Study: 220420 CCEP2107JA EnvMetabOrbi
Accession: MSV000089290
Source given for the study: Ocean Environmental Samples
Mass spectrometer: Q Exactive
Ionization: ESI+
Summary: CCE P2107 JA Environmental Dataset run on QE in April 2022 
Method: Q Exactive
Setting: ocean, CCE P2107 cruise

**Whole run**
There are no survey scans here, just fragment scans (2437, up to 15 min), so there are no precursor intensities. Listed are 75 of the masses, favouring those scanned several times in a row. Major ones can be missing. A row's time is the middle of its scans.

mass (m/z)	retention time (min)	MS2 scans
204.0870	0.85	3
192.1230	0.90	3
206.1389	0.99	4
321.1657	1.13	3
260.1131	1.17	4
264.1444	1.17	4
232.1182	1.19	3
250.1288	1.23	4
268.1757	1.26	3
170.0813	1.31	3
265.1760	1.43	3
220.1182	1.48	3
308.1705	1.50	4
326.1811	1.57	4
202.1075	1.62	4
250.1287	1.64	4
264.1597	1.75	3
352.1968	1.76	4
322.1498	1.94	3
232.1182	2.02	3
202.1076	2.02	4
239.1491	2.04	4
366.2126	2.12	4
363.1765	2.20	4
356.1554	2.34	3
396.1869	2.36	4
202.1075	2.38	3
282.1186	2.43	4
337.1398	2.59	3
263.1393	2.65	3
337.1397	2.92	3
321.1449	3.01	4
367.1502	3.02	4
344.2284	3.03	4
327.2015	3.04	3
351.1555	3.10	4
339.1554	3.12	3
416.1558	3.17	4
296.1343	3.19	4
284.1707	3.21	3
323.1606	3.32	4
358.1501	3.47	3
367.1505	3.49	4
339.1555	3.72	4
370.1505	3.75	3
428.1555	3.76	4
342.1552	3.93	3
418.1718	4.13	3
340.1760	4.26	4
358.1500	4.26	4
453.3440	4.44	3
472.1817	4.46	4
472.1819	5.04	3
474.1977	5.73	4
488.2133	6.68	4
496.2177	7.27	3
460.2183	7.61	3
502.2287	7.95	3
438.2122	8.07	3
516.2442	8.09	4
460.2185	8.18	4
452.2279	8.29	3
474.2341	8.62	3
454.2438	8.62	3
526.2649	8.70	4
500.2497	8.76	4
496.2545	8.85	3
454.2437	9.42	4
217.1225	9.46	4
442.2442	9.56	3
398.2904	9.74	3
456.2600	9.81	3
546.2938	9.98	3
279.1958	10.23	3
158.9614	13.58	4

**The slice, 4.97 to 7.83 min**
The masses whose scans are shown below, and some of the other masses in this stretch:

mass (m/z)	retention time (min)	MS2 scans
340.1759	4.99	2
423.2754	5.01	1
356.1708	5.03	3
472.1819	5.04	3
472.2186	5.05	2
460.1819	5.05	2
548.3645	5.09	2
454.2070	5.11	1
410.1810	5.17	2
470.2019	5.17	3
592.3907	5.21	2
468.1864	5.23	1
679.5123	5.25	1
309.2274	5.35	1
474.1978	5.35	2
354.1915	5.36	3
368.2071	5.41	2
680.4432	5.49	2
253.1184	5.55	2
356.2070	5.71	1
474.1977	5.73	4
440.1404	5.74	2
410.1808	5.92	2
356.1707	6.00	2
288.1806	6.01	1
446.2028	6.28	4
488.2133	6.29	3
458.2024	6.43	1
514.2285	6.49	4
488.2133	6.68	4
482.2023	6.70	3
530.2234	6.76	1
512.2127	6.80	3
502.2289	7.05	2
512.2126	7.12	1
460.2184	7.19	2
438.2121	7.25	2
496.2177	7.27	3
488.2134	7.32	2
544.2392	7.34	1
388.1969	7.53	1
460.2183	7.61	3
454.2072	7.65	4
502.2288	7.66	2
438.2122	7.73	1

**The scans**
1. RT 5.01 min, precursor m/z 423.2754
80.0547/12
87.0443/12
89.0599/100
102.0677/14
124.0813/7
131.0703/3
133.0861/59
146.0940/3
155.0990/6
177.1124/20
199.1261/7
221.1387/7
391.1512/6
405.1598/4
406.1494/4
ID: Fragments with one fitting formula: 133.0861 C6H13O3+, 89.0599 C4H9O2+, 87.0443 C4H7O2+. Ranked ion formulas (unconfirmed): C24H39O6+ 0.09.

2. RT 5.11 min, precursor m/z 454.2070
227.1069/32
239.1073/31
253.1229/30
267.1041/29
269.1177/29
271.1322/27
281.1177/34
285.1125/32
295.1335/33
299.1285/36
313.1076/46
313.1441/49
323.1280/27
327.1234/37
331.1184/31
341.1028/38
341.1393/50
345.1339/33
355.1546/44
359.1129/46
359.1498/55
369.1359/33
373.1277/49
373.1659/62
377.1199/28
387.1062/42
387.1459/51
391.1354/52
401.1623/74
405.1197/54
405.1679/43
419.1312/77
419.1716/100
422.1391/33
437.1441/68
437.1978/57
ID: Likely formula C22H28O9 ([M+NH4]+, ion C22H32NO9+).

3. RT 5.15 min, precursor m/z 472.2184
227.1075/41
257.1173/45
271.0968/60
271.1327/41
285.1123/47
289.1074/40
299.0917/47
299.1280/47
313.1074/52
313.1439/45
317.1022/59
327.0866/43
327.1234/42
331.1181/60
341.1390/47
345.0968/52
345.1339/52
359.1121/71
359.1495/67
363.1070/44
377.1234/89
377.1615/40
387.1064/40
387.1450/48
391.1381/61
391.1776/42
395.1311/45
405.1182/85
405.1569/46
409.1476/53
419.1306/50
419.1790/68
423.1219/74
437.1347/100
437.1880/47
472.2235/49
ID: Composition C22H34NO10+; not identified further.

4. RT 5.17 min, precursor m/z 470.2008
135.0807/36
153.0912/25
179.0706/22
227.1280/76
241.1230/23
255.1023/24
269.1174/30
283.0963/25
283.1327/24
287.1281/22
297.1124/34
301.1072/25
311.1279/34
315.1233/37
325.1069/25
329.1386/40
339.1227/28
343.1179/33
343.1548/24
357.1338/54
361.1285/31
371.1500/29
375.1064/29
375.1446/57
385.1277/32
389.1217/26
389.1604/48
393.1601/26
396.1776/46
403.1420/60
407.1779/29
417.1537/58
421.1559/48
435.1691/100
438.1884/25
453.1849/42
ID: Composition C22H32NO10+; not identified further. Confidence 1.00.
Assigned peaks:
- 135.0807 C9H11O+
- 153.0912 C9H13O2+
- 179.0706 C10H11O3+
- 227.1280 C12H19O4+
- 241.1230 C16H17O2+
- 255.1023 C16H15O3+
- 287.1281 C17H19O4+
- 311.1279 C19H19O4+
- 325.1069 C19H17O5+
- 329.1386 C19H21O5+
- 339.1227 C20H19O5+
- 343.1179 C19H19O6+
- 343.1548 C20H23O5+
- 357.1338 C20H21O6+
- 361.1285 C19H21O7+
- 371.1500 C21H23O6+
- 375.1446 C20H23O7+
- 385.1277 C21H21O7+
- 389.1604 C21H25O7+
- 396.1776 C20H28O8+•
- 407.1779 C17H29NO10+•
- 417.1537 C22H25O8+ (loss of 2 H2O + NH3)

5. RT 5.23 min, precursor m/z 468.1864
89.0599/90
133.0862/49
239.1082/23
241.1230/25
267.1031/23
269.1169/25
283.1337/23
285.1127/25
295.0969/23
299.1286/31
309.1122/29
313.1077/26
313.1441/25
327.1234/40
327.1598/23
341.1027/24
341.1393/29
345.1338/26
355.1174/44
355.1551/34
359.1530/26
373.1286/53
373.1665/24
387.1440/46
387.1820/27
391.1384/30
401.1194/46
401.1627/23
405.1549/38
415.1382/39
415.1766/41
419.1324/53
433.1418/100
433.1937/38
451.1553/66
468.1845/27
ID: Likely formula C22H26O10 ([M+NH4]+, ion C22H30NO10+). Confidence 0.82.
Assigned peaks:
- 89.0599 C4H9O2+
- 133.0862 C6H13O3+
- 241.1230 C16H17O2+
- 269.1169 C17H17O3+
- 283.1337 C18H19O3+
- 285.1127 C17H17O4+
- 299.1286 C18H19O4+
- 309.1122 C19H17O4+
- 313.1441 C19H21O4+
- 327.1234 C19H19O5+
- 327.1598 C20H23O4+
- 341.1027 C19H17O6+
- 341.1393 C20H21O5+
- 345.1338 C19H21O6+
- 355.1174 C20H19O6+
- 355.1551 C21H23O5+
- 373.1286 C20H21O7+
- 387.1440 C21H23O7+
- 391.1384 C20H23O8+ (loss of C2H7NO2)
- 405.1549 C21H25O8+ (loss of CH5NO2)
- 415.1382 C22H23O8+ (loss of 2 H2O + NH3)
- 468.1845 precursor

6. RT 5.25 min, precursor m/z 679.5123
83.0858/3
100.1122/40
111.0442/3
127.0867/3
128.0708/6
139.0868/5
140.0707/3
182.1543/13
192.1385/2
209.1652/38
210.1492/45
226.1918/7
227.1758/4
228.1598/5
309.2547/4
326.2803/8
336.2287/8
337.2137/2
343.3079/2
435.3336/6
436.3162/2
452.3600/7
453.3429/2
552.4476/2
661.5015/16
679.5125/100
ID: Tentatively O=C1CCCCC(=O)NCCCCCCNC(=O)CCCCC(=O)NCCCCCCNC(=O)CCCCC(=O)NCCCCCCN1 or a related isomer (C36H66N6O6, [M+H]+). Confidence 0.51. Class: Lactams.
Assigned peaks:
- 83.0858 C6H11+
- 100.1122 C6H14N+
- 111.0442 C6H7O2+
- 127.0867 C6H11N2O+
- 128.0708 C6H10NO2+
- 139.0868 C7H11N2O+
- 140.0707 C7H10NO2+
- 182.1543 C11H20NO+
- 192.1385 C12H18NO+
- 209.1652 C12H21N2O+
- 210.1492 C12H20NO2+
- 226.1918 C12H24N3O+
- 227.1758 C12H23N2O2+
- 228.1598 C12H22NO3+
- 309.2547 C18H33N2O2+
- 326.2803 C18H36N3O2+
- 336.2287 C18H30N3O3+
- 337.2137 C19H25N6+
- 343.3079 C18H39N4O2+
- 435.3336 C24H43N4O3+
- 452.3600 C24H46N5O3+
- 453.3429 C24H45N4O4+
- 661.5015 C36H65N6O5+ (loss of H2O)
- 679.5125 precursor
Candidates for C36H66N6O6 [M+H]+, with the chance of each:
- 35% O=C1CCCCC(=O)NCCCCCCNC(=O)CCCCC(=O)NCCCCCCNC(=O)CCCCC(=O)NCCCCCCN1
- 65% none of these

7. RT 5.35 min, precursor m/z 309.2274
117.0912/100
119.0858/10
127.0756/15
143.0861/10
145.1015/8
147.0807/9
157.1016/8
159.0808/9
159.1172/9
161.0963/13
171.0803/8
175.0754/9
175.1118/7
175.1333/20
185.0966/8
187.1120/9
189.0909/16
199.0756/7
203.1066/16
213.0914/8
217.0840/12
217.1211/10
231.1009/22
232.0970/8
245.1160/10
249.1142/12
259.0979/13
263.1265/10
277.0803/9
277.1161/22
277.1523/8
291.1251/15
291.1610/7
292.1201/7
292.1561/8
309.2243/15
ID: Composition C15H33O6+; not identified further. A better scan would help confirm this.

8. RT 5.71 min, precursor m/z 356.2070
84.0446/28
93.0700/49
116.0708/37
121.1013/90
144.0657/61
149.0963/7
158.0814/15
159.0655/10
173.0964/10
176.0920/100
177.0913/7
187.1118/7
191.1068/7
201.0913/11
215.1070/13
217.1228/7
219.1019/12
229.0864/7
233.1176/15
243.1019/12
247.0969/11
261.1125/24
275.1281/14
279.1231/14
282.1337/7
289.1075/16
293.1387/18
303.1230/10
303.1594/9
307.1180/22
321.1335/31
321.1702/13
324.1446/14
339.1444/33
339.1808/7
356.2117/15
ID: Likely formula C18H29NO6 ([M+H]+, ion C18H30NO6+). Confidence 0.83.
Assigned peaks:
- 84.0446 C4H6NO+
- 93.0700 C7H9+
- 116.0708 C5H10NO2+
- 121.1013 C9H13+
- 144.0657 C6H10NO3+
- 149.0963 C10H13O+
- 158.0814 C7H12NO3+
- 159.0655 C7H11O4+
- 173.0964 C12H13O+
- 176.0920 C7H14NO4+
- 177.0913 C11H13O2+
- 187.1118 C13H15O+
- 191.1068 C12H15O2+
- 243.1019 C15H15O3+
- 261.1125 C15H17O4+
- 275.1281 C16H19O4+
- 279.1231 C15H19O5+
- 282.1337 C14H20NO5+ (loss of C4H10O)
- 293.1387 C16H21O5+
- 303.1594 C18H23O4+ (loss of 2 H2O + NH3)
- 321.1702 C18H25O5+ (loss of H2O + NH3)
- 339.1808 C18H27O6+ (loss of NH3)

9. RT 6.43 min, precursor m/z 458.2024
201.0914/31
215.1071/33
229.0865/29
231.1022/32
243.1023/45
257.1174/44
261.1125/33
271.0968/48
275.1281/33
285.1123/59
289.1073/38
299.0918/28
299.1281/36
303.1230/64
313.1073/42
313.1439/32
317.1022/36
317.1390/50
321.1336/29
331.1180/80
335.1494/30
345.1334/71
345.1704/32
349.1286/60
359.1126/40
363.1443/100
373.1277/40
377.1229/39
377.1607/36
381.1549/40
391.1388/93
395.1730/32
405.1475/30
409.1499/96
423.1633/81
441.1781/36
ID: Likely formula C21H28O10 ([M+NH4]+, ion C21H32NO10+). Confidence 0.98.
Assigned peaks:
- 201.0914 C13H13O2+
- 215.1071 C14H15O2+
- 229.0865 C14H13O3+
- 231.1022 C14H15O3+
- 243.1023 C15H15O3+
- 261.1125 C15H17O4+
- 275.1281 C16H19O4+
- 299.1281 C18H19O4+
- 313.1073 C18H17O5+
- 313.1439 C19H21O4+
- 317.1390 C18H21O5+
- 321.1336 C17H21O6+
- 331.1180 C18H19O6+
- 335.1494 C18H23O6+
- 345.1334 C19H21O6+
- 345.1704 C20H25O5+
- 349.1286 C18H21O7+
- 359.1126 C19H19O7+
- 363.1443 C19H23O7+
- 373.1277 C20H21O7+
- 377.1229 C19H21O8+
- 377.1607 C20H25O7+
- 381.1549 C19H25O8+ (loss of C2H7NO2)
- 391.1388 C20H23O8+
- 409.1499 C20H25O9+

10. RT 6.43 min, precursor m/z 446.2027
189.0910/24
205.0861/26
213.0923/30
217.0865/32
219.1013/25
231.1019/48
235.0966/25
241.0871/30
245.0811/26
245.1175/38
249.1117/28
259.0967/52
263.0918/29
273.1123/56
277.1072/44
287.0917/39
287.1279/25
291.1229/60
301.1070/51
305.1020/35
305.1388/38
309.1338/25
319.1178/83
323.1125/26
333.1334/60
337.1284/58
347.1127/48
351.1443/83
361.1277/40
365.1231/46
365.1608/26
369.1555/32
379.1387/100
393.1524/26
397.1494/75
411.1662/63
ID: Likely formula C20H28O10 ([M+NH4]+, ion C20H32NO10+). Confidence 0.99.
Assigned peaks:
- 189.0910 C12H13O2+
- 205.0861 C12H13O3+
- 217.0865 C13H13O3+
- 219.1013 C13H15O3+
- 231.1019 C14H15O3+
- 235.0966 C13H15O4+
- 241.0871 C15H13O3+
- 245.0811 C14H13O4+
- 245.1175 C15H17O3+
- 249.1117 C14H17O4+
- 287.1279 C17H19O4+
- 301.1070 C17H17O5+
- 305.1388 C17H21O5+
- 309.1338 C16H21O6+
- 319.1178 C17H19O6+
- 333.1334 C18H21O6+
- 337.1284 C17H21O7+
- 347.1127 C18H19O7+
- 351.1443 C18H23O7+
- 361.1277 C19H21O7+
- 365.1231 C18H21O8+
- 365.1608 C19H25O7+
- 369.1555 C18H25O8+ (loss of C2H7NO2)
- 379.1387 C19H23O8+
- 397.1494 C19H25O9+
- 411.1662 C20H27O9+ (loss of H2O + NH3)

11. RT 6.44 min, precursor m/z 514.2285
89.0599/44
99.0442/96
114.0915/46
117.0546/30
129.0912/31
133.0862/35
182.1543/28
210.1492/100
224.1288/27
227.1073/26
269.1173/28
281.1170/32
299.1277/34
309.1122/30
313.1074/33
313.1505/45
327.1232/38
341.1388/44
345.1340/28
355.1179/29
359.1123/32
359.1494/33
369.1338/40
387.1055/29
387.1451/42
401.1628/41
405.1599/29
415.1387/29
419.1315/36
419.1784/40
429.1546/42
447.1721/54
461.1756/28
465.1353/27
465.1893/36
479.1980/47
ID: Composition C24H36NO11+; not identified further. Confidence 0.99.
Assigned peaks:
- 89.0599 C4H9O2+
- 99.0442 C5H7O2+
- 117.0546 C5H9O3+
- 129.0912 C7H13O2+
- 133.0862 C6H13O3+
- 182.1543 C11H20NO+
- 210.1492 C12H20NO2+
- 224.1288 C12H18NO3+
- 227.1073 C15H15O2+
- 269.1173 C17H17O3+
- 281.1170 C18H17O3+
- 313.1505 C12H25O9+
- 369.1338 C21H21O6+
- 387.1451 C21H23O7+
- 415.1387 C22H23O8+
- 419.1784 C18H29NO10+•
- 429.1546 C23H25O8+

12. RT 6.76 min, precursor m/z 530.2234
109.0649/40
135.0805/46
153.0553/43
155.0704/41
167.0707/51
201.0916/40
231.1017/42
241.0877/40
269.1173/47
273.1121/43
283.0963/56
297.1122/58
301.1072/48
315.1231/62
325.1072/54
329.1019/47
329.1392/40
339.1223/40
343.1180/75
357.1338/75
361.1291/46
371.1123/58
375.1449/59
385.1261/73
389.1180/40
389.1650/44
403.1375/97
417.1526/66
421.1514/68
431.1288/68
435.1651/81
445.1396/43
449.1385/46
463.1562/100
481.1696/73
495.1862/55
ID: Tentative composition C24H36NO12+.

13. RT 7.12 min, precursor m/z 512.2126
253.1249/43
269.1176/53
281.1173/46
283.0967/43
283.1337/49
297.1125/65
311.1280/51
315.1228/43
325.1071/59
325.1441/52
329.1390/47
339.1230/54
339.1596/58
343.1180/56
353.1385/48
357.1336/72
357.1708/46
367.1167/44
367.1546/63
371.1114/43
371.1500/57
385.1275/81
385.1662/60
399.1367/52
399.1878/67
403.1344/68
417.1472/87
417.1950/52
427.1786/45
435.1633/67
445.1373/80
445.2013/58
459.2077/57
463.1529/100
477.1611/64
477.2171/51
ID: Tentative composition C24H34NO11+.

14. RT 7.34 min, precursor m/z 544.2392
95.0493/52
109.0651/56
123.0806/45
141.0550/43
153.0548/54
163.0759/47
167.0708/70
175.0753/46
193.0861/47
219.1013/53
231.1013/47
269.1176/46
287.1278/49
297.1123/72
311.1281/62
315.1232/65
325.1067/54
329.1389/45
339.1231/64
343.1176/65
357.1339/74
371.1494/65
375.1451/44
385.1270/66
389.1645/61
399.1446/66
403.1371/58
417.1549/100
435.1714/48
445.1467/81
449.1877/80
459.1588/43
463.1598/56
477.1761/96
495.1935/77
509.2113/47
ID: Tentative composition C25H38NO12+. This ion alone may not settle the call. Confidence 0.61.
Assigned peaks:
- 95.0493 C6H7O+
- 109.0651 C7H9O+
- 123.0806 C8H11O+
- 141.0550 C7H9O3+
- 153.0548 C8H9O3+
- 163.0759 C10H11O2+
- 167.0708 C9H11O3+
- 175.0753 C11H11O2+
- 193.0861 C11H13O3+
- 219.1013 C13H15O3+
- 231.1013 C14H15O3+
- 269.1176 C17H17O3+
- 287.1278 C17H19O4+
- 297.1123 C18H17O4+
- 399.1446 C22H23O7+
- 417.1549 C22H25O8+
- 463.1598 C23H27O10+
- 477.1761 C24H29O10+

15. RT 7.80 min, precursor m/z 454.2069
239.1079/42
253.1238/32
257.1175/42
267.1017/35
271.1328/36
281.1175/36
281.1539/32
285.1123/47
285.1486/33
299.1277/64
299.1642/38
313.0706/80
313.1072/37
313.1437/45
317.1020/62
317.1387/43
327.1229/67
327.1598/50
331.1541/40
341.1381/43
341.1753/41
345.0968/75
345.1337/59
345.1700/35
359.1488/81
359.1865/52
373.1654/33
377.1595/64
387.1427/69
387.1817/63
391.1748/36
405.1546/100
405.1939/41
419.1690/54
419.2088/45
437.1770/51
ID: Likely formula C22H28O9 ([M+NH4]+, ion C22H32NO9+). Confidence 0.91.
Assigned peaks:
- 239.1079 C16H15O2+
- 257.1175 C16H17O3+
- 271.1328 C17H19O3+
- 281.1539 C19H21O2+
- 285.1486 C18H21O3+
- 299.1642 C19H23O3+
- 313.1437 C19H21O4+
- 317.1387 C18H21O5+
- 327.1229 C19H19O5+
- 327.1598 C20H23O4+
- 331.1541 C19H23O5+
- 341.1381 C20H21O5+
- 341.1753 C21H25O4+
- 345.1337 C19H21O6+
- 345.1700 C20H25O5+
- 359.1488 C20H23O6+
- 359.1865 C21H27O5+ (loss of CH5NO4)
- 373.1654 C21H25O6+
- 377.1595 C20H25O7+ (loss of C2H7NO2)
- 391.1748 C21H27O7+ (loss of CH5NO2)
- 405.1546 C21H25O8+

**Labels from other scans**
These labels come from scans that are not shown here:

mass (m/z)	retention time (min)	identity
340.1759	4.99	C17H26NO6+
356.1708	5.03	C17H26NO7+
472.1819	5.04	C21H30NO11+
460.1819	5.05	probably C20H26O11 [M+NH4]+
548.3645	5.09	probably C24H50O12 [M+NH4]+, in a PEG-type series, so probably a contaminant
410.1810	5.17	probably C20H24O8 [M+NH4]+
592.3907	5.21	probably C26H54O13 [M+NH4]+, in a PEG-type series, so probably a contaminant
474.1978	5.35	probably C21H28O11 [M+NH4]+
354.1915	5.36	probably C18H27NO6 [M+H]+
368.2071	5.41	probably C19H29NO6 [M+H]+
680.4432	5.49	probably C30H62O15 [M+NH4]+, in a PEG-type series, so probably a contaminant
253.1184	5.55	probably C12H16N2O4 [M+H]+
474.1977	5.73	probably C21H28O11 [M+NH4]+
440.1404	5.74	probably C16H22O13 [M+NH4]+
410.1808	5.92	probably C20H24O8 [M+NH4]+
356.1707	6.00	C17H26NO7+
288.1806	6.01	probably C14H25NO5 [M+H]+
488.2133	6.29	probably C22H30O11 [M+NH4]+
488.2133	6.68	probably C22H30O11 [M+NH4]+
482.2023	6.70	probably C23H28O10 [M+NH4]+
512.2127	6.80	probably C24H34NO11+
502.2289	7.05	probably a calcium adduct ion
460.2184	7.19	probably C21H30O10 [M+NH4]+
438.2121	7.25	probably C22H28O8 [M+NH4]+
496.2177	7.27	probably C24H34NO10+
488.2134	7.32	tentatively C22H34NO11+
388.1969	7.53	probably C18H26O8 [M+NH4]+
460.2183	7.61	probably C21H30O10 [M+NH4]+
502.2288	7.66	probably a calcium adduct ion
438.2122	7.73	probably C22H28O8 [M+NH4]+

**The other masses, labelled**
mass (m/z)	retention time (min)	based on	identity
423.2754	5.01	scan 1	unlabelled
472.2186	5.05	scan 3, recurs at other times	probably C22H34NO10+ (perhaps background, or a peak's tail)
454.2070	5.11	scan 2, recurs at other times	probably C22H28O9 [M+NH4]+ (perhaps background, or a peak's tail)
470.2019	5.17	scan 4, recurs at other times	C22H32NO10+ (perhaps background, or a peak's tail)
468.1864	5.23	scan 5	probably C22H26O10 [M+NH4]+
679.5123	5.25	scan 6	tentatively O=C1CCCCC(=O)NCCCCCCNC(=O)CCCCC(=O)NCCCCCCNC(=O)CCCCC(=O)NCCCCCCN1 or an isomer, C36H66N6O6 [M+H]+, usually a lab contaminant
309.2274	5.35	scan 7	probably C15H33O6+
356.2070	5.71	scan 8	probably C18H29NO6 [M+H]+
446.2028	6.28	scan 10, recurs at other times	probably C20H28O10 [M+NH4]+ (perhaps background, or a peak's tail)
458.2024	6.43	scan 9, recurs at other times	probably C21H28O10 [M+NH4]+ (perhaps background, or a peak's tail)
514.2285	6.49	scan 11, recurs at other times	C24H36NO11+ (perhaps background, or a peak's tail)
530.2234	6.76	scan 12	tentatively C24H36NO12+
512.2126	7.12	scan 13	tentatively C24H34NO11+
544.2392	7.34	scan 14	tentatively C25H38NO12+
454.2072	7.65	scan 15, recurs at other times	probably C22H28O9 [M+NH4]+ (perhaps background, or a peak's tail)